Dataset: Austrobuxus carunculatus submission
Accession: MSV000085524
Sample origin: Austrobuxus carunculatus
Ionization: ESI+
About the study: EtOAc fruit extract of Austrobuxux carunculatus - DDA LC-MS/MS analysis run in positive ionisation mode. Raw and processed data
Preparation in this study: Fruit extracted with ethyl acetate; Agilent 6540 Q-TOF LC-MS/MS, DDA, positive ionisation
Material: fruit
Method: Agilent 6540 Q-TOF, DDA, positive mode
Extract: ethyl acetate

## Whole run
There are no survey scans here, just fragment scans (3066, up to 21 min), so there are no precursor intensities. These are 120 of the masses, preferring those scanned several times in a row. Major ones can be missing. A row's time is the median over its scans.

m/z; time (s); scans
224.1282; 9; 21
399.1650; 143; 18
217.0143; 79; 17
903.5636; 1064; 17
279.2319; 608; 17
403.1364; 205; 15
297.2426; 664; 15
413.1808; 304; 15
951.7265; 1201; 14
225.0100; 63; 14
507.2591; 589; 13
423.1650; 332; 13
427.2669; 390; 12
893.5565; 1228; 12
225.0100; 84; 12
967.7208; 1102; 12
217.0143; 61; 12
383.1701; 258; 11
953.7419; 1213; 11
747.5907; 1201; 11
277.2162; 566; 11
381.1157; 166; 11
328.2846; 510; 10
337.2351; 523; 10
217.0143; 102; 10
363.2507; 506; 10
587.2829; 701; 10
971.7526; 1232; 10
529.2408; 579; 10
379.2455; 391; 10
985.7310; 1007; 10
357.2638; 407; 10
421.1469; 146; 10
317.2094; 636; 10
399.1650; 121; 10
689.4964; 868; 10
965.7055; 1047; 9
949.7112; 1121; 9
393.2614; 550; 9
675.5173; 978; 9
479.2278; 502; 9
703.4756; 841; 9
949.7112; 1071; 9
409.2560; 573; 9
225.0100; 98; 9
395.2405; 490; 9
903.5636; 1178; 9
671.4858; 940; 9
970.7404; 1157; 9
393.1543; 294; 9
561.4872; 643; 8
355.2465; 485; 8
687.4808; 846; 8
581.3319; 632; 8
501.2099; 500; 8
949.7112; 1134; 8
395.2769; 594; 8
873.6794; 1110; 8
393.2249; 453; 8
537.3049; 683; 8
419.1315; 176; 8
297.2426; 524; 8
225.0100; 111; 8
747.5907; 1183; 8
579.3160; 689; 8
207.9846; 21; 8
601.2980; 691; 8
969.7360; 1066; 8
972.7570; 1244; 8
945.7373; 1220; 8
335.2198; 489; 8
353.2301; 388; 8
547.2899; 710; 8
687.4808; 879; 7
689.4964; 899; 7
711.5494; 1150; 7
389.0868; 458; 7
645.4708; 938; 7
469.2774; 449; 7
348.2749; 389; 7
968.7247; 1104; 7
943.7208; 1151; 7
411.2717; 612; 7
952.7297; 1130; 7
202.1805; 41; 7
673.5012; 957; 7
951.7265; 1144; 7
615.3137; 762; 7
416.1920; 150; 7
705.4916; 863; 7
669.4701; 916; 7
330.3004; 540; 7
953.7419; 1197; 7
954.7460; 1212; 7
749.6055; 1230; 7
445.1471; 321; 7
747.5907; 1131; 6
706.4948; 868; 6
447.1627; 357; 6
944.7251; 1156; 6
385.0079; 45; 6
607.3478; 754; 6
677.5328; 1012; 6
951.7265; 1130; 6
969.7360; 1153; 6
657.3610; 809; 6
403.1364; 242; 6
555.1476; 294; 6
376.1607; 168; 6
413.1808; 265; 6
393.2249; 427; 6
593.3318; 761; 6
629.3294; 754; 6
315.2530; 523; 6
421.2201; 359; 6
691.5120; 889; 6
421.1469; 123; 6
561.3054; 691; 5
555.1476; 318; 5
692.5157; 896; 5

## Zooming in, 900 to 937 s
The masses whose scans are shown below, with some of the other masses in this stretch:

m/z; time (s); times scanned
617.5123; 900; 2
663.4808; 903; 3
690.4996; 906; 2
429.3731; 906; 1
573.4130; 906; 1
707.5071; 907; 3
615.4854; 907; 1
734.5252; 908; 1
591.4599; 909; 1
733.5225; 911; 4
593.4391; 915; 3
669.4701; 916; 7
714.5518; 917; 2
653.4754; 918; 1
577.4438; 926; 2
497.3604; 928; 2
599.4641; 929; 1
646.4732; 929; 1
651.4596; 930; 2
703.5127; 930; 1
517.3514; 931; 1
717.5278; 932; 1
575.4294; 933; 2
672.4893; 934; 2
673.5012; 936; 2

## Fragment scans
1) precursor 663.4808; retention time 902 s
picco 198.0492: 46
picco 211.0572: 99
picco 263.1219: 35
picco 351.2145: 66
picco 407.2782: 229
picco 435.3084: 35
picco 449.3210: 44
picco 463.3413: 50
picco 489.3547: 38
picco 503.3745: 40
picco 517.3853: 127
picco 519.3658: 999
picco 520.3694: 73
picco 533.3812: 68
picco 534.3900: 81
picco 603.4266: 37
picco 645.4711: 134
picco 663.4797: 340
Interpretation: Best ion formula, uncertain: C37H68NaO8+. A better scan would help confirm this.
Ranked candidates for C37H68O8 [M+Na]+:
  [3-octanoyloxy-2,2-bis(octanoyloxymethyl)propyl] octanoate, CCCCCCCC(=O)OCC(COC(=O)CCCCCCC)(COC(=O)CCCCCCC)COC(=O)CCCCCCC 0.10
  CC(C)CCCCC(=O)OCC(COC(=O)CCCCC(C)C)(COC(=O)CCCCC(C)C)COC(=O)CCCCC(C)C 0.07
  CCCCC(CC)C(=O)OCC(COC(=O)C(CC)CCCC)(COC(=O)C(CC)CCCC)COC(=O)C(CC)CCCC 0.06
  CCCCCCCCCCCC(=O)OCC(COC(=O)CCCCCC)(COC(=O)CCCCCCC)COC(=O)CC(C)C 0.04
  not listed 0.73
Fragment ions:
  211.0572: C8H12NaO5+
  351.2145: C18H32NaO5+
  407.2782: C24H39O5+
  463.3413: C28H47O5+
  517.3853: C30H54NaO5+
  519.3658: C29H52NaO6+
  533.3812: C30H54NaO6+
  645.4711: C37H66NaO7+
  663.4797: C37H68NaO8+ (precursor)

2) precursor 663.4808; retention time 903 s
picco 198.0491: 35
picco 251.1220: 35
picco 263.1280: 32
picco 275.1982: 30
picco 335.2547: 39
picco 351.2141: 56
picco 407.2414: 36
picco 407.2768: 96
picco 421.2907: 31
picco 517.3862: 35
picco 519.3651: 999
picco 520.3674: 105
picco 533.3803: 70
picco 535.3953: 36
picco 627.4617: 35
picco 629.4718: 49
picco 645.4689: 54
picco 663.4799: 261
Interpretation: Best ion formula, uncertain: C37H68NaO8+. A better scan would help confirm this.
Ranked candidates for C37H68O8 [M+Na]+:
  [3-octanoyloxy-2,2-bis(octanoyloxymethyl)propyl] octanoate, CCCCCCCC(=O)OCC(COC(=O)CCCCCCC)(COC(=O)CCCCCCC)COC(=O)CCCCCCC 0.10
  CC(C)CCCCC(=O)OCC(COC(=O)CCCCC(C)C)(COC(=O)CCCCC(C)C)COC(=O)CCCCC(C)C 0.07
  CCCCC(CC)C(=O)OCC(COC(=O)C(CC)CCCC)(COC(=O)C(CC)CCCC)COC(=O)C(CC)CCCC 0.06
  CCCCCCCCCCCC(=O)OCC(COC(=O)CCCCCC)(COC(=O)CCCCCCC)COC(=O)CC(C)C 0.04
  not listed 0.73
Fragment ions:
  351.2141: C18H32NaO5+
  407.2768: C22H40NaO5+
  519.3651: C29H52NaO6+
  533.3803: C30H54NaO6+
  645.4689: C37H66NaO7+
  663.4799: C37H68NaO8+ (precursor)

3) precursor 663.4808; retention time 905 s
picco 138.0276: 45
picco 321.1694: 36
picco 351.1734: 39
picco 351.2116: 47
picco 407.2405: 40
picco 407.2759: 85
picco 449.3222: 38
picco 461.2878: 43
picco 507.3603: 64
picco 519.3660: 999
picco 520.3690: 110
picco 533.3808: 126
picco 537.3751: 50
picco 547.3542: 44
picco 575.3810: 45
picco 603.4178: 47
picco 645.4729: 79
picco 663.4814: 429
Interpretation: Best ion formula, uncertain: C37H68NaO8+.
Ranked candidates for C37H68O8 [M+Na]+:
  [3-octanoyloxy-2,2-bis(octanoyloxymethyl)propyl] octanoate, CCCCCCCC(=O)OCC(COC(=O)CCCCCCC)(COC(=O)CCCCCCC)COC(=O)CCCCCCC 0.14
  CC(C)CCCCC(=O)OCC(COC(=O)CCCCC(C)C)(COC(=O)CCCCC(C)C)COC(=O)CCCCC(C)C 0.10
  CCCCC(CC)C(=O)OCC(COC(=O)C(CC)CCCC)(COC(=O)C(CC)CCCC)COC(=O)C(CC)CCCC 0.09
  CCCCCCCCCCCC(=O)OCC(COC(=O)CCCCCC)(COC(=O)CCCCCCC)COC(=O)CC(C)C 0.05
  not listed 0.62
Fragment ions:
  407.2405: C21H36NaO6+
  407.2759: C22H40NaO5+
  461.2878: C25H42NaO6+
  519.3660: C29H52NaO6+
  533.3808: C30H54NaO6+
  537.3751: C29H54NaO7+
  663.4814: C37H68NaO8+ (precursor)

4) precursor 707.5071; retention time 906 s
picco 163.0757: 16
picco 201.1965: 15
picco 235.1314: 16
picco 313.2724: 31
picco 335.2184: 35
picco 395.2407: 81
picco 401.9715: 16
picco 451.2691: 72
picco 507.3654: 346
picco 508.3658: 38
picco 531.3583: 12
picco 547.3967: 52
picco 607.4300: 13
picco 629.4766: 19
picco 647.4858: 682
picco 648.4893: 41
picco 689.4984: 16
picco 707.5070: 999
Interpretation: Likely formula C39H72O9 ([M+Na]+, ion C39H72NaO9+).
Fragment ions:
  313.2724: C19H37O3+
  335.2184: C18H32NaO4+
  395.2407: C20H36NaO6+
  547.3967: C31H56NaO6+
  647.4858: C37H68NaO7+
  707.5070: C39H72NaO9+ (precursor)

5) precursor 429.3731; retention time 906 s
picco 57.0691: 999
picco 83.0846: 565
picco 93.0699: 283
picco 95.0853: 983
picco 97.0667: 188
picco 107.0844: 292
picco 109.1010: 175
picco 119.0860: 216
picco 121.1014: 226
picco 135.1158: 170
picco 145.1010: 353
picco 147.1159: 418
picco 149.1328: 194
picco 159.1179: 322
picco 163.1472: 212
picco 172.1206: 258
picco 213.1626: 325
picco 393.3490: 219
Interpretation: Likely formula C29H48O2 ([M+H]+, ion C29H49O2+).
Ranked candidates for C29H48O2 [M+H]+:
  Stigmastane-3,6-dione, CCC(CCC(C)C1CCC2C3CC(=O)C4CC(=O)CCC4(C)C3CCC12C)C(C)C 0.12
  CCC(CCC(C)C1CCC2C3C(=O)C=C4CC(O)CCC4(C)C3CCC12C)C(C)C 0.05
  CCC(CCC(C)C1CCC2C3C(C=O)=C4CC(O)CCC4(C)C3CCC12C)C(C)C 0.05
  not listed 0.78
Fragment ions:
  57.0691: C4H9+
  83.0846: C6H11+
  93.0699: C7H9+
  95.0853: C7H11+
  107.0844: C8H11+
  109.1010: C8H13+
  119.0860: C9H11+
  121.1014: C9H13+
  135.1158: C10H15+
  145.1010: C11H13+
  147.1159: C11H15+
  149.1328: C11H17+
  163.1472: C12H19+
  213.1626: C16H21+

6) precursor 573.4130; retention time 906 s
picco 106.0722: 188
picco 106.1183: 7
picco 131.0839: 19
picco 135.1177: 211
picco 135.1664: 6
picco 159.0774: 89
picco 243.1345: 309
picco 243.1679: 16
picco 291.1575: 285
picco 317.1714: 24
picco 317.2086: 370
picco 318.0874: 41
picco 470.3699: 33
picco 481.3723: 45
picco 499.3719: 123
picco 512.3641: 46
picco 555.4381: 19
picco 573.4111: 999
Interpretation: Best ion formula, uncertain: C33H58NaO6+.

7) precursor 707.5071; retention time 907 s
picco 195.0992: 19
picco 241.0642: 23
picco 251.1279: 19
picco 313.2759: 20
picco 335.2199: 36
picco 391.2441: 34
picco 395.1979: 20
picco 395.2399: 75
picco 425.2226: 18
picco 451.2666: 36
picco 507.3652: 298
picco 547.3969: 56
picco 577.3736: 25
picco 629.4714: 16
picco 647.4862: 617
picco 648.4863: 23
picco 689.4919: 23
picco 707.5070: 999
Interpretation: Likely formula C39H72O9 ([M+Na]+, ion C39H72NaO9+).
Fragment ions:
  335.2199: C18H32NaO4+
  391.2441: C21H36NaO5+
  395.2399: C20H36NaO6+
  451.2666: C23H40NaO7+
  507.3652: C28H52NaO6+
  547.3969: C31H56NaO6+
  707.5070: C39H72NaO9+ (precursor)

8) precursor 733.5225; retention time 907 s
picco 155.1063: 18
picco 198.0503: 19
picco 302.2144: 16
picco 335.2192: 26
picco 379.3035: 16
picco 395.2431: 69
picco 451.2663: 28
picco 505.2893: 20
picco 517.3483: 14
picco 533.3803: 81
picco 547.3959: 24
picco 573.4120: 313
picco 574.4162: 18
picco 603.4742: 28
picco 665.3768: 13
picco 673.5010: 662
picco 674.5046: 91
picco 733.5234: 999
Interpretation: Best ion formula, uncertain: C41H74NaO9+.
Fragment ions:
  395.2431: C22H35O6+
  451.2663: C23H40NaO7+
  533.3803: C30H54NaO6+
  573.4120: C33H58NaO6+
  673.5010: C39H70NaO7+
  733.5234: C41H74NaO9+ (precursor)

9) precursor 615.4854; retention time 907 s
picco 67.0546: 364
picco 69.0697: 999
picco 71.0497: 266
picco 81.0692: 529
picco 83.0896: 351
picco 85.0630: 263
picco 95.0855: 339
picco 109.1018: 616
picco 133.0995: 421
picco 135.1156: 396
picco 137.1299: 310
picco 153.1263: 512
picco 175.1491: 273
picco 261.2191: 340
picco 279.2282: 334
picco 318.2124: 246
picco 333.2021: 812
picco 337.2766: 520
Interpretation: Low-mass fragments fit 95.0855 C7H11+, 81.0692 C6H9+, 71.0497 C4H7O+, 69.0697 C5H9+, 67.0546 C5H7+.

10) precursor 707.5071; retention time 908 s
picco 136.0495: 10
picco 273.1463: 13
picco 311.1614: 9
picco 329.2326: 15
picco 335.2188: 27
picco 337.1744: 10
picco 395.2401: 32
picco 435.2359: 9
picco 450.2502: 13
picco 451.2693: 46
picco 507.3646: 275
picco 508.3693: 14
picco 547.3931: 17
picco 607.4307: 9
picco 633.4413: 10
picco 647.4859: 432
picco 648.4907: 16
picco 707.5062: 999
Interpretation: Mass differences fit C2H4O2 to 647.4859.

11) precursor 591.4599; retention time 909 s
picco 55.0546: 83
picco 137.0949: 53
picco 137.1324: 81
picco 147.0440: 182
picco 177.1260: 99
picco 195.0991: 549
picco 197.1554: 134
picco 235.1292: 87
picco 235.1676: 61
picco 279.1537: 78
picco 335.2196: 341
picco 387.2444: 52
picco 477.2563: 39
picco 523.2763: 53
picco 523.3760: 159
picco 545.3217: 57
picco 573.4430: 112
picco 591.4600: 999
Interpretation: Low-mass fragments fit 137.1324 C10H17+, 55.0546 C4H7+.

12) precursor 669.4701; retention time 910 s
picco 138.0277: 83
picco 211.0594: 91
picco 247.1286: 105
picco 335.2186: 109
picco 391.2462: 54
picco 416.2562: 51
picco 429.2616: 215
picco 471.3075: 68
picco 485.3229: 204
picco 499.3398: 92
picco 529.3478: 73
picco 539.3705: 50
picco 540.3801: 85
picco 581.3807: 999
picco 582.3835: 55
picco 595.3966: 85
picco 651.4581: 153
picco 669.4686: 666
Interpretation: Mass differences fit H2O to 651.4581.

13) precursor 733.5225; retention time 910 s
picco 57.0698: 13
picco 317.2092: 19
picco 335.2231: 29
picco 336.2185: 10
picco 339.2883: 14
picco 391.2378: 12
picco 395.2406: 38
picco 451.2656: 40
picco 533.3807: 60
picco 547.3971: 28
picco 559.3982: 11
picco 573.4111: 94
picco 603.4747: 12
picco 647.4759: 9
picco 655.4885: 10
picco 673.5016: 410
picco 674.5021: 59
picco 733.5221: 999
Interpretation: Best ion formula, uncertain: C41H74NaO9+.
Fragment ions:
  317.2092: C18H30NaO3+
  395.2406: C20H36NaO6+
  451.2656: C23H40NaO7+
  533.3807: C30H54NaO6+
  573.4111: C33H58NaO6+
  673.5016: C39H70NaO7+
  733.5221: C41H74NaO9+ (precursor)

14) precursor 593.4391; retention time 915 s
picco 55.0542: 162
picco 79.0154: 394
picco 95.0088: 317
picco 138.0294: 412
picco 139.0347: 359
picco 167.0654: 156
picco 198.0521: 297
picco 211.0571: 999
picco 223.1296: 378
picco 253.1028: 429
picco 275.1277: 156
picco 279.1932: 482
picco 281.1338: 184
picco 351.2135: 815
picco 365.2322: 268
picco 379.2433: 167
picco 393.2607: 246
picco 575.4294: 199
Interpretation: Mass differences fit H2O to 575.4294. Low-mass fragments fit 138.0294 C5H4N3O2+, 55.0542 C4H7+.

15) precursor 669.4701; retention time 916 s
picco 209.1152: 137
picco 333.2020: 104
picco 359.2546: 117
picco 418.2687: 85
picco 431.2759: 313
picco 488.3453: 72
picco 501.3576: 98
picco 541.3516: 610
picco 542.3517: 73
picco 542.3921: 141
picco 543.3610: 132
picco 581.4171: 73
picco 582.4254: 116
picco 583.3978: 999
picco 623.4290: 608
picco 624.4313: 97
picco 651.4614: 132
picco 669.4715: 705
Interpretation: Mass differences fit C2H6O to 623.4290.

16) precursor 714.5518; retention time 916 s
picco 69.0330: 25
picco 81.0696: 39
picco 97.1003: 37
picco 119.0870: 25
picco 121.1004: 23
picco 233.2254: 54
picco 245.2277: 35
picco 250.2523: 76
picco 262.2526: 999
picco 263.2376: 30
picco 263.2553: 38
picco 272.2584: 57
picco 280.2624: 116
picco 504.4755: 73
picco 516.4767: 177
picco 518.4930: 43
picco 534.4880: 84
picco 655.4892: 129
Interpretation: Tentatively the lipid HexCer 34:2;O3 (C40H75NO9, [M+H]+).
Fragment ions:
  233.2254: C17H29+
  250.2523: C17H32N+
  262.2526: C18H32N+
  272.2584: C16H34NO2+
  280.2624: C18H34NO+
  504.4755: C33H62NO2+
  516.4767: C34H62NO2+
  518.4930: C34H64NO2+
  534.4880: C34H64NO3+

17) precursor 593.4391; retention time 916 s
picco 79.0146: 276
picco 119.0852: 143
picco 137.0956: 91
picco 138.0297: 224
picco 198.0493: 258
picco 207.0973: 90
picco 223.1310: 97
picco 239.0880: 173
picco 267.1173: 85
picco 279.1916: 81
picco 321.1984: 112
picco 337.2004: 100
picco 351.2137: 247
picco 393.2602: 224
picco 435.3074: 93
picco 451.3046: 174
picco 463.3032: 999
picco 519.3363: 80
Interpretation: Low-mass fragments fit 138.0297 C5H4N3O2+, 137.0956 C9H13O+, 119.0852 C9H11+.

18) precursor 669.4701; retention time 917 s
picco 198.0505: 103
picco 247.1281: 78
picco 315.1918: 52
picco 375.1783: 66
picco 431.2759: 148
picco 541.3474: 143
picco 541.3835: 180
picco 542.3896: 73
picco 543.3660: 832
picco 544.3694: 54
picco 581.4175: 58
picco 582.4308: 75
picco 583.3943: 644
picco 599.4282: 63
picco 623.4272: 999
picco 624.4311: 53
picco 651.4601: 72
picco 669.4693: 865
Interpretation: Mass differences fit C2H6O to 623.4272.

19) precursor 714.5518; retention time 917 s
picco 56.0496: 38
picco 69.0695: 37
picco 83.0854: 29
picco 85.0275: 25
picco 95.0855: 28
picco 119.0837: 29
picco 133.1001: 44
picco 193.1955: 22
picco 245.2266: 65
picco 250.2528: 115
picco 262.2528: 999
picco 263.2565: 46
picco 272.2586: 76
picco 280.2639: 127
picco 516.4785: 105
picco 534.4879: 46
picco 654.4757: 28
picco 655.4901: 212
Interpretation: Tentatively the lipid HexCer 34:2;O3 (C40H75NO9, [M+H]+).
Fragment ions:
  133.1001: C10H13+
  245.2266: C18H29+
  250.2528: C17H32N+
  262.2528: C18H32N+
  272.2586: C16H34NO2+
  280.2639: C18H34NO+
  516.4785: C34H62NO2+
  534.4879: C34H64NO3+

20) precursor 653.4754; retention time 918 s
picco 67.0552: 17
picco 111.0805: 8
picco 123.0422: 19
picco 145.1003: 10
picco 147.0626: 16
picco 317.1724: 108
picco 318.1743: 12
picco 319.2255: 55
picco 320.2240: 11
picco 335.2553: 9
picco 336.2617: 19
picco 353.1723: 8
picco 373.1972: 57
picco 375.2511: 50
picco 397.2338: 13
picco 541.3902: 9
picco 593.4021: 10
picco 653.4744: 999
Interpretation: Best ion formula, uncertain: C39H66NaO6+.
Fragment ions:
  111.0805: C7H11O+
  123.0422: C5H8NaO2+
  145.1003: C11H13+
  317.1724: C17H26NaO4+
  319.2255: C20H31O3+
  335.2553: C19H36NaO3+
  353.1723: C20H26NaO4+
  373.1972: C20H30NaO5+
  397.2338: C23H34NaO4+
  541.3902: C34H53O5+
  653.4744: C39H66NaO6+ (precursor)

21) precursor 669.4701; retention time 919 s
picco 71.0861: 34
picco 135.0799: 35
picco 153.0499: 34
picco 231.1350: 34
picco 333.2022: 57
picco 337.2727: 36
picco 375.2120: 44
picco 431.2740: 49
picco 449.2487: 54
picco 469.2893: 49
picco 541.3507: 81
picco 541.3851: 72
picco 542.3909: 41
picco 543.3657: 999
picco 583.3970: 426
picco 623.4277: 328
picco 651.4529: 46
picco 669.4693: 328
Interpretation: Mass differences fit C2H6O to 623.4277. Formula candidates: C36H65N2O9+, score 0.12.

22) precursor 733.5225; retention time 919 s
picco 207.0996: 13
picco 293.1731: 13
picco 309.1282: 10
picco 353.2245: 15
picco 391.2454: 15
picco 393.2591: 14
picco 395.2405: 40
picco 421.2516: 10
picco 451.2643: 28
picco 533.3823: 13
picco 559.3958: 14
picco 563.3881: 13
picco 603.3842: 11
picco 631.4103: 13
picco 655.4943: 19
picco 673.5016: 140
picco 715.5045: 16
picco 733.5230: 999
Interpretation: Mass differences fit C2H4O2 to 673.5016.

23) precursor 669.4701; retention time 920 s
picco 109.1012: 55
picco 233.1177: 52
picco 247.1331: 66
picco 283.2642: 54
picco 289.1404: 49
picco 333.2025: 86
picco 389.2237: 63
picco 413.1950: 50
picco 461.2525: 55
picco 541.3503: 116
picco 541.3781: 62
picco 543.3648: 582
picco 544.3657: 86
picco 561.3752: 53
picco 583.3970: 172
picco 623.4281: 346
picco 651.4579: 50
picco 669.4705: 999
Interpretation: Mass differences fit C2H6O to 623.4281. Low-mass fragments fit 109.1012 C8H13+.

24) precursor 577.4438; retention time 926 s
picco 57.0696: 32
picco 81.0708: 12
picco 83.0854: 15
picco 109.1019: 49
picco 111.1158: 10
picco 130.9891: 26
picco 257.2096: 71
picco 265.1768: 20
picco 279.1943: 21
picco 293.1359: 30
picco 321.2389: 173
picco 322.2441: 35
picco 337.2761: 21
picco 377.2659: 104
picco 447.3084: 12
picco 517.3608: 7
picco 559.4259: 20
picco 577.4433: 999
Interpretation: Best ion formula, uncertain: C33H62NaO6+.
Fragment ions:
  57.0696: C4H9+
  81.0708: C6H9+
  83.0854: C6H11+
  109.1019: C8H13+
  111.1158: C8H15+
  265.1768: C14H26NaO3+
  279.1943: C17H27O3+
  293.1359: C14H22NaO5+
  321.2389: C18H34NaO3+
  377.2659: C21H38NaO4+
  447.3084: C25H44NaO5+
  577.4433: C33H62NaO6+ (precursor)

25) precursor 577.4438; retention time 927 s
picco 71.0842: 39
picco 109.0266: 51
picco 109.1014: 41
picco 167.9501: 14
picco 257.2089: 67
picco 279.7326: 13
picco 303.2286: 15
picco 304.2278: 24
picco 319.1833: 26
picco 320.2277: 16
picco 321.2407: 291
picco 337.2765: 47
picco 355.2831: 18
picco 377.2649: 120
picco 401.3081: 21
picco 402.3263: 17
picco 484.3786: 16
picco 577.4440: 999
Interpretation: Best ion formula, uncertain: C33H62NaO6+.
Fragment ions:
  109.0266: C4H6NaO2+
  109.1014: C8H13+
  303.2286: C18H32NaO2+
  321.2407: C18H34NaO3+
  355.2831: C21H39O4+
  377.2649: C21H38NaO4+
  577.4440: C33H62NaO6+ (precursor)

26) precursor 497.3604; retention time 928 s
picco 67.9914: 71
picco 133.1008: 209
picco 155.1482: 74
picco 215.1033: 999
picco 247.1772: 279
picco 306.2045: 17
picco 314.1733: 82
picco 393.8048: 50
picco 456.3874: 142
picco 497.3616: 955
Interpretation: Best ion formula, uncertain: C30H50NaO4+.
Fragment ions:
  133.1008: C10H13+
  215.1033: C12H16NaO2+
  497.3616: C30H50NaO4+ (precursor)

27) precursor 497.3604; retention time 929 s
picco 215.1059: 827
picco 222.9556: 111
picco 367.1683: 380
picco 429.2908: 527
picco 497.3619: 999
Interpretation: Best ion formula, uncertain: C30H50NaO4+.

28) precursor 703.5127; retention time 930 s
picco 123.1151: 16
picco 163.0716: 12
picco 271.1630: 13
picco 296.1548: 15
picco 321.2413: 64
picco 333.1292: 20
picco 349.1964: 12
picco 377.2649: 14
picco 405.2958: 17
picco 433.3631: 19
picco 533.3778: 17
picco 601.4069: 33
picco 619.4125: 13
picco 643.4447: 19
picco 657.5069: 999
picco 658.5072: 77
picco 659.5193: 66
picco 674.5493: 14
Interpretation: Best ion formula, uncertain: C40H72NaO8+.
Fragment ions:
  321.2413: C20H33O3+
  657.5069: C39H70NaO6+
  659.5193: C39H72NaO6+

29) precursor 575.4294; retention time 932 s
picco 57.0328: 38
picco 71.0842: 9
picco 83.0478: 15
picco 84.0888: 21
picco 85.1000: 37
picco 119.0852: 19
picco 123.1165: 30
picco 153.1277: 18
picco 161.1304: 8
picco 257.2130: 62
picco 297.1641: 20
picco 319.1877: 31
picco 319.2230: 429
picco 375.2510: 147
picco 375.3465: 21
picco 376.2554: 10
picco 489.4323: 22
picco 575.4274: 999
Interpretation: Best ion formula, uncertain: C33H60NaO6+.
Fragment ions:
  57.0328: C3H5O+
  119.0852: C9H11+
  123.1165: C9H15+
  153.1277: C10H17O+
  319.1877: C17H28NaO4+
  319.2230: C18H32NaO3+
  375.2510: C21H36NaO4+
  375.3465: C22H47O4+
  575.4274: C33H60NaO6+ (precursor)

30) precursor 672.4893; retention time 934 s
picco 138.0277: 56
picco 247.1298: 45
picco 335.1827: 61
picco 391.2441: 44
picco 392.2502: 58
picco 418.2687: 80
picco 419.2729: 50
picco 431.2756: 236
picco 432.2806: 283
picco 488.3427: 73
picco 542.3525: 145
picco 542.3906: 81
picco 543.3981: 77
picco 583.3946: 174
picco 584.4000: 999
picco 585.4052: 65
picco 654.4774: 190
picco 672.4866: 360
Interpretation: Best ion formula, uncertain: C39H68NaO7+. The selected precursor is its M+1 isotope peak.

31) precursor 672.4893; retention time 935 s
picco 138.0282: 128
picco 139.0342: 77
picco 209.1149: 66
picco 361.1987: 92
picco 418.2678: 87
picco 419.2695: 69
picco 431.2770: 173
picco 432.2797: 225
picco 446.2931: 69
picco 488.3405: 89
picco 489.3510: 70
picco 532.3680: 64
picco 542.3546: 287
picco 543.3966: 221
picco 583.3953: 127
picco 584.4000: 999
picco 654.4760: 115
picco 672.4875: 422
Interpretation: Best ion formula, uncertain: C39H68NaO7+. The selected precursor is its M+1 isotope peak.

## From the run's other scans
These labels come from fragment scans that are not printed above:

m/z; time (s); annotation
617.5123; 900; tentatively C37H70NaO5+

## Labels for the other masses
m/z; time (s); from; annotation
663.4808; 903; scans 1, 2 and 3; tentatively C37H68NaO8+
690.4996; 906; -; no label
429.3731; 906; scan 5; probably C29H48O2 [M+H]+
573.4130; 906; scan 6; tentatively C33H58NaO6+
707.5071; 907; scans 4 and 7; probably C39H72O9 [M+Na]+
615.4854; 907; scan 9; no label
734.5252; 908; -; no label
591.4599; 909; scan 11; no label
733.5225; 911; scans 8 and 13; tentatively C41H74NaO9+
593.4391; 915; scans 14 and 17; no label
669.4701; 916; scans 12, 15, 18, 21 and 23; no label
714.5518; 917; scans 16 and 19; tentatively HexCer 34:2;O3, C40H75NO9 [M+H]+
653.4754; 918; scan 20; tentatively C39H66NaO6+
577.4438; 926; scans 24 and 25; tentatively C33H62NaO6+
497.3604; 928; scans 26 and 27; tentatively C30H50NaO4+
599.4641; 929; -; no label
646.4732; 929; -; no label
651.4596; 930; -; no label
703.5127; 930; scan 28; tentatively C40H72NaO8+
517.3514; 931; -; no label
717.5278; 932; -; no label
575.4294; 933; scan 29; tentatively C33H60NaO6+
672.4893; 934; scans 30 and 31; perhaps an isotope peak of C39H68NaO7+
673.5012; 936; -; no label